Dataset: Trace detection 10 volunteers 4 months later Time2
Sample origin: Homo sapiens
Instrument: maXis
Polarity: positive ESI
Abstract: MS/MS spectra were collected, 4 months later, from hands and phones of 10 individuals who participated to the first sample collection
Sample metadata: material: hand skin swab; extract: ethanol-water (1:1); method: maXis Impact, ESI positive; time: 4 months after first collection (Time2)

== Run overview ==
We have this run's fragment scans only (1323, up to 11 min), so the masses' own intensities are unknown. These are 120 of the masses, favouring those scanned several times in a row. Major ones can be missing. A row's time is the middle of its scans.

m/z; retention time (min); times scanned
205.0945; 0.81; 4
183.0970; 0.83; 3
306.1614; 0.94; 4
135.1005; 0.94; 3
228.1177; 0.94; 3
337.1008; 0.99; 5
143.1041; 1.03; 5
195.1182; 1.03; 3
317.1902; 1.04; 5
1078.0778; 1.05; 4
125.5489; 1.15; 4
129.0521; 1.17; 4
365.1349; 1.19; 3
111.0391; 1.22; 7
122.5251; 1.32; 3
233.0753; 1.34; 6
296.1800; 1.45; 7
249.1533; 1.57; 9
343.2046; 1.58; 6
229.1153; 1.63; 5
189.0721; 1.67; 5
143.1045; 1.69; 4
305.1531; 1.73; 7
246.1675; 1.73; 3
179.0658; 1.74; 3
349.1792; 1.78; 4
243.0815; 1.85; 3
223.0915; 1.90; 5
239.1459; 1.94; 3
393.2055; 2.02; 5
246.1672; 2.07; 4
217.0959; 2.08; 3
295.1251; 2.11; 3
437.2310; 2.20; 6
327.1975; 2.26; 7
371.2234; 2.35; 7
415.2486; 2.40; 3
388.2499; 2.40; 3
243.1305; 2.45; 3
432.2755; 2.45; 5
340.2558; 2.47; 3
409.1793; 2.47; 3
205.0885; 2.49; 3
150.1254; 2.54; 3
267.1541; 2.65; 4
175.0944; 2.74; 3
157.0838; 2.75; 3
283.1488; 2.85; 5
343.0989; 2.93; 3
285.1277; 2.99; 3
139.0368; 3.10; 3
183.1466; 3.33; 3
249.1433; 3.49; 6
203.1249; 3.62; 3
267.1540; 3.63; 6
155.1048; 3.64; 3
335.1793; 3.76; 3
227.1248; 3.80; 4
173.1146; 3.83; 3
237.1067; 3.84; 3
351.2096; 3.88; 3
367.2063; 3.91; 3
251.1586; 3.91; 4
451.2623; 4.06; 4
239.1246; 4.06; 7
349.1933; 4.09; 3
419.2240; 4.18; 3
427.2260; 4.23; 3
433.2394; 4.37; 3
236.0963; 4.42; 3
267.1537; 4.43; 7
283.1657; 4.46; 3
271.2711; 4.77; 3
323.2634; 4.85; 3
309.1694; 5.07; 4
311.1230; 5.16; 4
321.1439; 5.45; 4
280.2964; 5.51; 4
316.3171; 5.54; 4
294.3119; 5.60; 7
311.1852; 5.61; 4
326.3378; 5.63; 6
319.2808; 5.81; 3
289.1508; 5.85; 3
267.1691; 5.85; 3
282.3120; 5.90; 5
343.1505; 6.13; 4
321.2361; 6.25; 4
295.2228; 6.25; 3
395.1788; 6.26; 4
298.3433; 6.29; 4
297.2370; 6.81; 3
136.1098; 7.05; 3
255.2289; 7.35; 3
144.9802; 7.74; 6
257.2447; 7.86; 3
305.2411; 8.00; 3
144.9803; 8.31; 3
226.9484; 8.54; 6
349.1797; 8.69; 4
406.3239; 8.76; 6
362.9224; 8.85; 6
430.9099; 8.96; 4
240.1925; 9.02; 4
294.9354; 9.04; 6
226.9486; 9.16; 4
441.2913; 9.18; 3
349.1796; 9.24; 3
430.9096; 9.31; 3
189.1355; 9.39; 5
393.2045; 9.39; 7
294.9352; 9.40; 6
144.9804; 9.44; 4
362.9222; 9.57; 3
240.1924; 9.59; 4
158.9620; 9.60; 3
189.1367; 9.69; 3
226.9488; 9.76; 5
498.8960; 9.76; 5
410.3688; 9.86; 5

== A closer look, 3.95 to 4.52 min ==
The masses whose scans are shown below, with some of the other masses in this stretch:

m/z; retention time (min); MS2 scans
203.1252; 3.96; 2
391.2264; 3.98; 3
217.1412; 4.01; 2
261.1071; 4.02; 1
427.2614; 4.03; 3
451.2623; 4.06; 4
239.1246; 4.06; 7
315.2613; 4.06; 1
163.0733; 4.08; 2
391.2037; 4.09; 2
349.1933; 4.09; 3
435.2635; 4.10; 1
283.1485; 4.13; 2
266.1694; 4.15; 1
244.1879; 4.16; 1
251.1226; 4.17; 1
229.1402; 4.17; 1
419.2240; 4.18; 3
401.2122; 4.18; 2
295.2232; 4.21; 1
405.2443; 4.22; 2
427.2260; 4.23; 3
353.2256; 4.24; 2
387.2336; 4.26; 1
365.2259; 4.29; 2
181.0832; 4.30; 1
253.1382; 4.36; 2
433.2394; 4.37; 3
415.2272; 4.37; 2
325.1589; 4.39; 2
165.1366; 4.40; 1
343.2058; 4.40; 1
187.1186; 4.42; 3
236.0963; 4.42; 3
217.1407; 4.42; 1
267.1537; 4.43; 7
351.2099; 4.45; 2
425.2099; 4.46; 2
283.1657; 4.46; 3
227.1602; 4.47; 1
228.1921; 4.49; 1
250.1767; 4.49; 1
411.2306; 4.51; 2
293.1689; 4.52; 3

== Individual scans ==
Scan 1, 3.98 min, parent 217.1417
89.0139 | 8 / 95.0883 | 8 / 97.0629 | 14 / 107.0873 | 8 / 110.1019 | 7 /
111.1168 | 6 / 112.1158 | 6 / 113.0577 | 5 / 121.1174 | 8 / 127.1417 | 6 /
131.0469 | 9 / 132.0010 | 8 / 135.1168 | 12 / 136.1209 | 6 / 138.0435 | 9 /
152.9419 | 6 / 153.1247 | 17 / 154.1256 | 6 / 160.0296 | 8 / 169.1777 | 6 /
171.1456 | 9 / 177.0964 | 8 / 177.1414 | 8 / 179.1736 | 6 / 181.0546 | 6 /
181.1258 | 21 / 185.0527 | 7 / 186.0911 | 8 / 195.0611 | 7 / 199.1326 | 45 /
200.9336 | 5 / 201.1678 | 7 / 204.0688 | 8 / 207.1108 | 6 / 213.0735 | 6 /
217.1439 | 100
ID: Best ion formula, uncertain: C11H21O4+.

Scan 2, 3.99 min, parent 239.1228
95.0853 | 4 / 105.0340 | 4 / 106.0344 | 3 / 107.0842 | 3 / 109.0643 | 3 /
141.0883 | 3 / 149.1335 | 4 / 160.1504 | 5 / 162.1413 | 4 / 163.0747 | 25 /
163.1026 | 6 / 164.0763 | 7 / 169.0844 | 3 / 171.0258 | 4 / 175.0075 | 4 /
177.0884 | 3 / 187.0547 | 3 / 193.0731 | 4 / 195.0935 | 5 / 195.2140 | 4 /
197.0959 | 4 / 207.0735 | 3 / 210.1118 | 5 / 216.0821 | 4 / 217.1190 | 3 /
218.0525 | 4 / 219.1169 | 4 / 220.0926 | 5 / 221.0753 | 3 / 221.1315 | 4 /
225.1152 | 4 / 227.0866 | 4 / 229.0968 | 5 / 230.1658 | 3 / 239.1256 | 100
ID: Best ion formula, uncertain: C11H20NaO4+. Another ion of the same compound would help confirm this.

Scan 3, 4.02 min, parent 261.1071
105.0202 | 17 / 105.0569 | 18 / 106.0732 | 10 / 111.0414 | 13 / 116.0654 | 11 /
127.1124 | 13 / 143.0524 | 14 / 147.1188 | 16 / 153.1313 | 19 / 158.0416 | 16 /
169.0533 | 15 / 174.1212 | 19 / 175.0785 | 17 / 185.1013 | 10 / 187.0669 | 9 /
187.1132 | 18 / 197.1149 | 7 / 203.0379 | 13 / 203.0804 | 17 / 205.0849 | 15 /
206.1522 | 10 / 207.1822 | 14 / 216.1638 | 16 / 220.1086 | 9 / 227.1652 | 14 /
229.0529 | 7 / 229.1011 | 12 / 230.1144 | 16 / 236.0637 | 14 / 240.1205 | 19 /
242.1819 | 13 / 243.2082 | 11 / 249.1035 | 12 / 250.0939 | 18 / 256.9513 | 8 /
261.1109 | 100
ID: Best ion formula, uncertain: C13H18NaO4+. Another ion of the same compound would help confirm this. Much of the strong signal is not assigned to this ion.

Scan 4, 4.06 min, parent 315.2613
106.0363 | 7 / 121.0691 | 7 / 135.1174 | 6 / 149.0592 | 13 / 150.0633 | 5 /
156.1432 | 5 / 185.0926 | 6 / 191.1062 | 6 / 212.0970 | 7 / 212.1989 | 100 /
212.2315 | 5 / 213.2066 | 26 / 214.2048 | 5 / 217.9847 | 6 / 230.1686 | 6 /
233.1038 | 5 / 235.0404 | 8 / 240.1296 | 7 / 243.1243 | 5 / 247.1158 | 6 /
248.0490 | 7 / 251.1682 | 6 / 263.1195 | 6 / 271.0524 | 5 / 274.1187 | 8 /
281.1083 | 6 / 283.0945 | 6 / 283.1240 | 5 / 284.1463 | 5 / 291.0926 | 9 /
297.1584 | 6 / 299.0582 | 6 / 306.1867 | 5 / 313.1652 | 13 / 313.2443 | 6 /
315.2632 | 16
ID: Ion formula C17H35N2O3+; adduct and structure open. This scan alone may not settle the call.
Chance of each structure for C17H34N2O3 [M+H]+: 2-[3-(decanoylamino)propyl-dimethylazaniumyl]acetate, CCCCCCCCCC(=O)NCCC[N+](C)(C)CC(=O)[O-] 0.43; other 0.57
Peak assignments: 315.2632: precursor; 212.1989: C13H26NO+; 149.0592: C9H9O2+; 135.1174: C10H15+

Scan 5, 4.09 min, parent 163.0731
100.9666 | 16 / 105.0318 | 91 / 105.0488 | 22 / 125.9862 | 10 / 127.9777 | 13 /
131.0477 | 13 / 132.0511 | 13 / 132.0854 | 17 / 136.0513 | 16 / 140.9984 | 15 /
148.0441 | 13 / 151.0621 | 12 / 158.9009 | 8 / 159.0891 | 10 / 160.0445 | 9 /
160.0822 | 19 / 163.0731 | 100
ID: Ion formula C10H11O2+; adduct and structure open. This scan alone may not settle the call.

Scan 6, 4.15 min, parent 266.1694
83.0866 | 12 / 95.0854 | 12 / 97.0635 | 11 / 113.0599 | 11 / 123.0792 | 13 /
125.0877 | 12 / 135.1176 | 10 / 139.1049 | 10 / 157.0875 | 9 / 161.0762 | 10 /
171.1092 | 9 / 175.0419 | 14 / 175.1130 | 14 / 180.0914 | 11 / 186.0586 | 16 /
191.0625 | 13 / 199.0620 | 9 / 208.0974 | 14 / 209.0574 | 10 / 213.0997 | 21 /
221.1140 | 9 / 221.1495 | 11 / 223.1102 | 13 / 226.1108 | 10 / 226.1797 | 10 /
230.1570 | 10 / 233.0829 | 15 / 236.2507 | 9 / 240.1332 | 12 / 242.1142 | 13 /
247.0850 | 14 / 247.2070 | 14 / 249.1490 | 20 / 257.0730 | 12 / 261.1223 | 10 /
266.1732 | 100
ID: Ion formula C13H25NNaO3+; adduct and structure open. Another ion of the same compound would help confirm this.

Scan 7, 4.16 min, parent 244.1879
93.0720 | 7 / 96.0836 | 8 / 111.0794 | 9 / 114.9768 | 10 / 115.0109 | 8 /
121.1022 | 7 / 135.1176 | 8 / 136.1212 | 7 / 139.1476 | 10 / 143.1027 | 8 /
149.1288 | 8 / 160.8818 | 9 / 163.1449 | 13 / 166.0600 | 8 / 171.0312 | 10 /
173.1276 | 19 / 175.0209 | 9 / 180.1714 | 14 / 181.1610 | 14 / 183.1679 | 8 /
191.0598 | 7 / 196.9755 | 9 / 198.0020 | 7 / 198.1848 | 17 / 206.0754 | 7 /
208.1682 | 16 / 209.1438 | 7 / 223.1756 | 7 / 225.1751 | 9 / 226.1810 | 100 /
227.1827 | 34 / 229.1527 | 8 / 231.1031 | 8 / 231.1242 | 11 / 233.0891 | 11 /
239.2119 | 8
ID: [M+H]+ of C13H25NO3; a weak lead is N-Undecanoylglycine, CCCCCCCCCCC(=O)NCC(=O)O or something close to it. This scan alone may not settle the call.
Chance of each structure for C13H25NO3 [M+H]+: N-Undecanoylglycine, CCCCCCCCCCC(=O)NCC(=O)O 0.35; other 0.65
Peak assignments: 226.1810: C13H24NO2+; 208.1682: C13H22NO+; 198.1848: C12H24NO+; 139.1476: C10H19+; 135.1176: C10H15+; 121.1022: C9H13+; 111.0794: C7H11O+

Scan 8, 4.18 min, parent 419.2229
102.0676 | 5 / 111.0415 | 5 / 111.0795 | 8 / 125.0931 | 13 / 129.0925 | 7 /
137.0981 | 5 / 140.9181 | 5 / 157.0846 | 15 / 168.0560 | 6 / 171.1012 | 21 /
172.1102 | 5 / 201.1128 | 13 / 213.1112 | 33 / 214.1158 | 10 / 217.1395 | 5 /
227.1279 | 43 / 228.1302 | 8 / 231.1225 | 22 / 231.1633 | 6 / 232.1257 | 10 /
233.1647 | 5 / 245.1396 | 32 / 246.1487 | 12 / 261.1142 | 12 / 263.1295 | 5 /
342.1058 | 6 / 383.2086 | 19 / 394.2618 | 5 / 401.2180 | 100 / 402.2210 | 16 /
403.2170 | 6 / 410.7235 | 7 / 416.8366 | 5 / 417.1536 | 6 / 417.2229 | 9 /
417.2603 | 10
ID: Best ion formula, uncertain: C20H35O9+.
Peak assignments: 401.2180: C20H33O8+; 383.2086: C20H31O7+; 245.1396: C12H21O5+; 231.1225: C11H19O5+; 227.1279: C12H19O4+; 213.1112: C11H17O4+; 201.1128: C10H17O4+; 171.1012: C9H15O3+; 157.0846: C8H13O3+; 129.0925: C7H13O2+; 111.0795: C7H11O+

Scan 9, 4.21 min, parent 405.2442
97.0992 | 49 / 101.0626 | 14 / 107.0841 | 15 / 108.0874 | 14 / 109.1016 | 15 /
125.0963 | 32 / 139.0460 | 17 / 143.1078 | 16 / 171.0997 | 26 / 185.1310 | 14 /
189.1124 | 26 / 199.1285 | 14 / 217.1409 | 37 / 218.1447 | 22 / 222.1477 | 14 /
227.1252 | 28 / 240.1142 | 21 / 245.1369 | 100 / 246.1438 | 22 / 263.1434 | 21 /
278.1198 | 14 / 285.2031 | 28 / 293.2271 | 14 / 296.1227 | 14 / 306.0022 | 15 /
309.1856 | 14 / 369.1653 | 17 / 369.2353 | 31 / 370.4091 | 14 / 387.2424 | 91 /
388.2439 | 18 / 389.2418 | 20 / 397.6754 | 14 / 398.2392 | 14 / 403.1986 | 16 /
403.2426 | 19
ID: Ion formula C20H37O8+; adduct and structure open. This scan alone may not settle the call. Much of the strong signal is not assigned to this ion.

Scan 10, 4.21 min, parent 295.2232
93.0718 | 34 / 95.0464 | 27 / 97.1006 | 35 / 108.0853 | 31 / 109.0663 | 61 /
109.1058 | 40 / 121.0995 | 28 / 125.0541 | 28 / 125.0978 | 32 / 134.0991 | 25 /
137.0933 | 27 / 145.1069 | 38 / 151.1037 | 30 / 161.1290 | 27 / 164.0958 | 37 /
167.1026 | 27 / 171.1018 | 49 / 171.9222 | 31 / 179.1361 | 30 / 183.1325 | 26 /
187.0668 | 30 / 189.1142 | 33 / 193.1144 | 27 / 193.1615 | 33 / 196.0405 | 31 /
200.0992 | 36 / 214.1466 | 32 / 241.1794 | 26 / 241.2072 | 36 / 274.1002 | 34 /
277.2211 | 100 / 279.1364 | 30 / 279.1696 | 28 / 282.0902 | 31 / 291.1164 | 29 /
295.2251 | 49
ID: Best ion formula, uncertain: C18H31O3+. This scan alone may not settle the call. Much of the strong signal is not assigned to this ion.

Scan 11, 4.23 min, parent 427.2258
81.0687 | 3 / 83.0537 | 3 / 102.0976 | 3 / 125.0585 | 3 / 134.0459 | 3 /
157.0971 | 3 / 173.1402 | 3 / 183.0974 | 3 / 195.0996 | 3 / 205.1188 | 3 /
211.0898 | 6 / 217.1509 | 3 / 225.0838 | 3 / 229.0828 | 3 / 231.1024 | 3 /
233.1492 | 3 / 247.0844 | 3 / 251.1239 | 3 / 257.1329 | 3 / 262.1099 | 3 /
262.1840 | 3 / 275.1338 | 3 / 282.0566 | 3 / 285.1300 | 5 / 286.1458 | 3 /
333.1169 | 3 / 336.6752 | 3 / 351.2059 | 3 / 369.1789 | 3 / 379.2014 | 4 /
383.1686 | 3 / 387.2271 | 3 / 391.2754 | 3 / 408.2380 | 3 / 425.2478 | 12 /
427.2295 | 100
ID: Ion formula C20H36NaO8+; adduct and structure open. Another ion of the same compound would help confirm this.

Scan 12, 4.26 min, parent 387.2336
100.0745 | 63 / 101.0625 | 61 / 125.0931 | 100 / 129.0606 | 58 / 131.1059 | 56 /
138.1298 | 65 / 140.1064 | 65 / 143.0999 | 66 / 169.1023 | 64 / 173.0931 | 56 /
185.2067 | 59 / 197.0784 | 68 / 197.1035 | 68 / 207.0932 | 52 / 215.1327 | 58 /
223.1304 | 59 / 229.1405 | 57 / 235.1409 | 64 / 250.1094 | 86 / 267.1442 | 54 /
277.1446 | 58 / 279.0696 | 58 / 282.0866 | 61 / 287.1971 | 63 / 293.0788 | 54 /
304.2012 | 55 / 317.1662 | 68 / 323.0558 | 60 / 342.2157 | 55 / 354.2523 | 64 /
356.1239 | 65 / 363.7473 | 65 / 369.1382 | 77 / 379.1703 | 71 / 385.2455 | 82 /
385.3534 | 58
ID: Best ion formula, uncertain: C20H35O7+. Another ion of the same compound would help confirm this. Much of the strong signal is not assigned to this ion.

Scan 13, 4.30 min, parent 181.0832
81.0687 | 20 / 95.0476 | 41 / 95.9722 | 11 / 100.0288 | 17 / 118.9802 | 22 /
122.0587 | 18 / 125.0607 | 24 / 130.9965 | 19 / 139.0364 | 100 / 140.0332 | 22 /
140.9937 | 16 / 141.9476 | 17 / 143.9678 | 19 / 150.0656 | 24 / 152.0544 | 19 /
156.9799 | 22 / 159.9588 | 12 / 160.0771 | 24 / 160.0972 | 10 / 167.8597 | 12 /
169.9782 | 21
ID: Ion formula C10H13O3+; adduct and structure open. This scan alone may not settle the call. Much of the strong signal is not assigned to this ion.

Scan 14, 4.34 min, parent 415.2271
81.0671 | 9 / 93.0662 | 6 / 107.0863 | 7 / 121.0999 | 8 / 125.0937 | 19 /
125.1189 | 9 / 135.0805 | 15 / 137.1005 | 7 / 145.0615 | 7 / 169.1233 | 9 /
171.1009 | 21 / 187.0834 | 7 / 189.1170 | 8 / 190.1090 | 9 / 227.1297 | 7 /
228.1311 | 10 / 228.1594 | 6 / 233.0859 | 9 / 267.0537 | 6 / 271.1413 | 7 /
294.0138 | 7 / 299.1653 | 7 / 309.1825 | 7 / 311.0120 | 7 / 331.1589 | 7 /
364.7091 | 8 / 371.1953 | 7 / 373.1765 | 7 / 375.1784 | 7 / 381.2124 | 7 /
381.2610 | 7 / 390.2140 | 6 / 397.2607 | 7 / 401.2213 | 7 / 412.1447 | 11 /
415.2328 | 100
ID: Best ion formula, uncertain: C21H35O8+. Another ion of the same compound would help confirm this.

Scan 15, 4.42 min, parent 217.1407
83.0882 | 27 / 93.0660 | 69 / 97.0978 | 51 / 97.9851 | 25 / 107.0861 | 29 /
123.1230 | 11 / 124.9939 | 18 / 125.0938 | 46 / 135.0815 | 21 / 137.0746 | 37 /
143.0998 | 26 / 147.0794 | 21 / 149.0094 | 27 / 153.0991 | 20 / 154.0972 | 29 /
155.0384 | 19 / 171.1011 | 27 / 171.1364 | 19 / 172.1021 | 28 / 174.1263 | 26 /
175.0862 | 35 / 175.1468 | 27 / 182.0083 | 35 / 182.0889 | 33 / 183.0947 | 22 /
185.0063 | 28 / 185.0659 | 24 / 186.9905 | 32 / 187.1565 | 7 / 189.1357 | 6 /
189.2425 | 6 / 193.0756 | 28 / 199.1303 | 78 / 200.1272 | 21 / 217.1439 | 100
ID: Best ion formula, uncertain: C11H21O4+. This scan alone may not settle the call. Much of the strong signal is not assigned to this ion.

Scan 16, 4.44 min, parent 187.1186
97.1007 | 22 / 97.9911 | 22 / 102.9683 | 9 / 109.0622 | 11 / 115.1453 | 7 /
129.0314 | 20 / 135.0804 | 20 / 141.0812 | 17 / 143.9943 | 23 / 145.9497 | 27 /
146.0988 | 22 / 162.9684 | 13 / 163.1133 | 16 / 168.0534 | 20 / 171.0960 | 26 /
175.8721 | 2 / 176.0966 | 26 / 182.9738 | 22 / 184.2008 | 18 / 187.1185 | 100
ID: Best ion formula, uncertain: C10H16N2Na+. Another ion of the same compound would help confirm this. Much of the strong signal is not assigned to this ion.

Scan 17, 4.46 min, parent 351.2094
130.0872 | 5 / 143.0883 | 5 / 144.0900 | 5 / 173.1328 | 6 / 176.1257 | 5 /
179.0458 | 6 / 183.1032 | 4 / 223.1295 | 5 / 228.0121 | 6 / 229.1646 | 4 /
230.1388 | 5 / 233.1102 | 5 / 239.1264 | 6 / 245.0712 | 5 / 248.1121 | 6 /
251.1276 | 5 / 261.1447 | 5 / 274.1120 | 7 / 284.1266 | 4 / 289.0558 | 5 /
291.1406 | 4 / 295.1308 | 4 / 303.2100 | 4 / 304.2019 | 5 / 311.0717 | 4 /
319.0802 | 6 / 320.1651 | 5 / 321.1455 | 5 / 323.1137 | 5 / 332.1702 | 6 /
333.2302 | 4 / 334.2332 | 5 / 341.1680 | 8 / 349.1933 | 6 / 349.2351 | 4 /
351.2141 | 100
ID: Best ion formula, uncertain: C18H32NaO5+. Another ion of the same compound would help confirm this.

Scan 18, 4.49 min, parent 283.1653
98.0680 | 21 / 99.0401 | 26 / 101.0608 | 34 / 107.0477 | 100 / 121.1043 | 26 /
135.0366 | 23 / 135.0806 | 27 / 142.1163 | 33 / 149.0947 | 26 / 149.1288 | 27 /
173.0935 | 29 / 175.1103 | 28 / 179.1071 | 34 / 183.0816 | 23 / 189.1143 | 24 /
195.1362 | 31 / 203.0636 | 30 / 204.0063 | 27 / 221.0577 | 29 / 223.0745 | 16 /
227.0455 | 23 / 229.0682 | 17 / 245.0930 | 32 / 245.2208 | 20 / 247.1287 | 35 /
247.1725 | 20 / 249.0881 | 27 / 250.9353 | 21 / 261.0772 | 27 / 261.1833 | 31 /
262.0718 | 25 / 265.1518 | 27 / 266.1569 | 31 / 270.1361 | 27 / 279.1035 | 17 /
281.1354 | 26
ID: Best ion formula, uncertain: C19H23O2+. This scan alone may not settle the call. Much of the strong signal is not assigned to this ion.

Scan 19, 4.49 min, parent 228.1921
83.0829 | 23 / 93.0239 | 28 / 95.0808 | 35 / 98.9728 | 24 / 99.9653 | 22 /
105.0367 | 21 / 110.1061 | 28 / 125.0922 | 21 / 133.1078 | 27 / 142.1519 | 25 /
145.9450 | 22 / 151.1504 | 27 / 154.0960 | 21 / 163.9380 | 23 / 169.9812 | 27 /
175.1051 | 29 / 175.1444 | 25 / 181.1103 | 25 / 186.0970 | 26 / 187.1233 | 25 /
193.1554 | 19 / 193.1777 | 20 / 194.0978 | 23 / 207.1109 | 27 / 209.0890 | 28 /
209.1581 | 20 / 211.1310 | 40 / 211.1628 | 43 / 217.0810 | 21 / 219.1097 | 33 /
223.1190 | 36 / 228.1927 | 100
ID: Best ion formula, uncertain: C13H26NO2+. This scan alone may not settle the call. Much of the strong signal is not assigned to this ion.

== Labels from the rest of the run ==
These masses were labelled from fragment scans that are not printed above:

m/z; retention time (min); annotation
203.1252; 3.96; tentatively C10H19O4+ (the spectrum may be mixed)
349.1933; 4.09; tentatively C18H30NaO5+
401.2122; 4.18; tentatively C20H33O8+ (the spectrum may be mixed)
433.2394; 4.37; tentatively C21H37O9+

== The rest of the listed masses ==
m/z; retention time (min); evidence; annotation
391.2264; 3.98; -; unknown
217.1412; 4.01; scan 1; tentatively C11H21O4+
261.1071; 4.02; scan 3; tentatively C13H18NaO4+ (the spectrum may be mixed)
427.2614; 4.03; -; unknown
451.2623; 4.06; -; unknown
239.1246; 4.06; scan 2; tentatively C11H20NaO4+
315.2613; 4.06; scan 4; probably C17H35N2O3+
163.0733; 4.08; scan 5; probably C10H11O2+
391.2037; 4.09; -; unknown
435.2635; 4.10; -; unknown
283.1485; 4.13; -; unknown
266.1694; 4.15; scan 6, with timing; probably [M+Na]+ of the molecule that gives 244.1879 (tentatively N-Undecanoylglycine or an isomer)
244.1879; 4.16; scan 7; tentatively N-Undecanoylglycine or an isomer, C13H25NO3 [M+H]+
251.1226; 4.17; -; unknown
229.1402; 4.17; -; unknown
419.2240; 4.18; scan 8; tentatively C20H35O9+
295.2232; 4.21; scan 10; tentatively C18H31O3+ (the spectrum may be mixed)
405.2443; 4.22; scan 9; probably C20H37O8+ (the spectrum may be mixed)
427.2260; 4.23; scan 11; probably C20H36NaO8+
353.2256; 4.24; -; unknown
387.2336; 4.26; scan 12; tentatively C20H35O7+ (the spectrum may be mixed)
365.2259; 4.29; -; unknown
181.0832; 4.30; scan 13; probably C10H13O3+ (the spectrum may be mixed)
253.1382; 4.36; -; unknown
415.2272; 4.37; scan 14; tentatively C21H35O8+
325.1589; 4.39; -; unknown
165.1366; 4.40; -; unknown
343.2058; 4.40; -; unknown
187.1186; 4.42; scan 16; tentatively C10H16N2Na+ (the spectrum may be mixed)
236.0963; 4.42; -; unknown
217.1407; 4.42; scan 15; tentatively C11H21O4+ (the spectrum may be mixed)
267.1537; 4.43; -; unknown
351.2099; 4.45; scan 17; tentatively C18H32NaO5+
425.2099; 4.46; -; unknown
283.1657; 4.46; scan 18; tentatively C19H23O2+ (the spectrum may be mixed)
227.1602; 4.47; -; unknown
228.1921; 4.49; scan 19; tentatively C13H26NO2+ (the spectrum may be mixed)
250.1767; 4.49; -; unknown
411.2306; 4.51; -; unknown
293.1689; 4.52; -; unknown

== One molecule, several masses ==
- At 4.16 min, 2 masses probably come from one molecule, tentatively N-Undecanoylglycine or an isomer (C13H25NO3): 244.1879 [M+H]+ and 266.1694 [M+Na]+.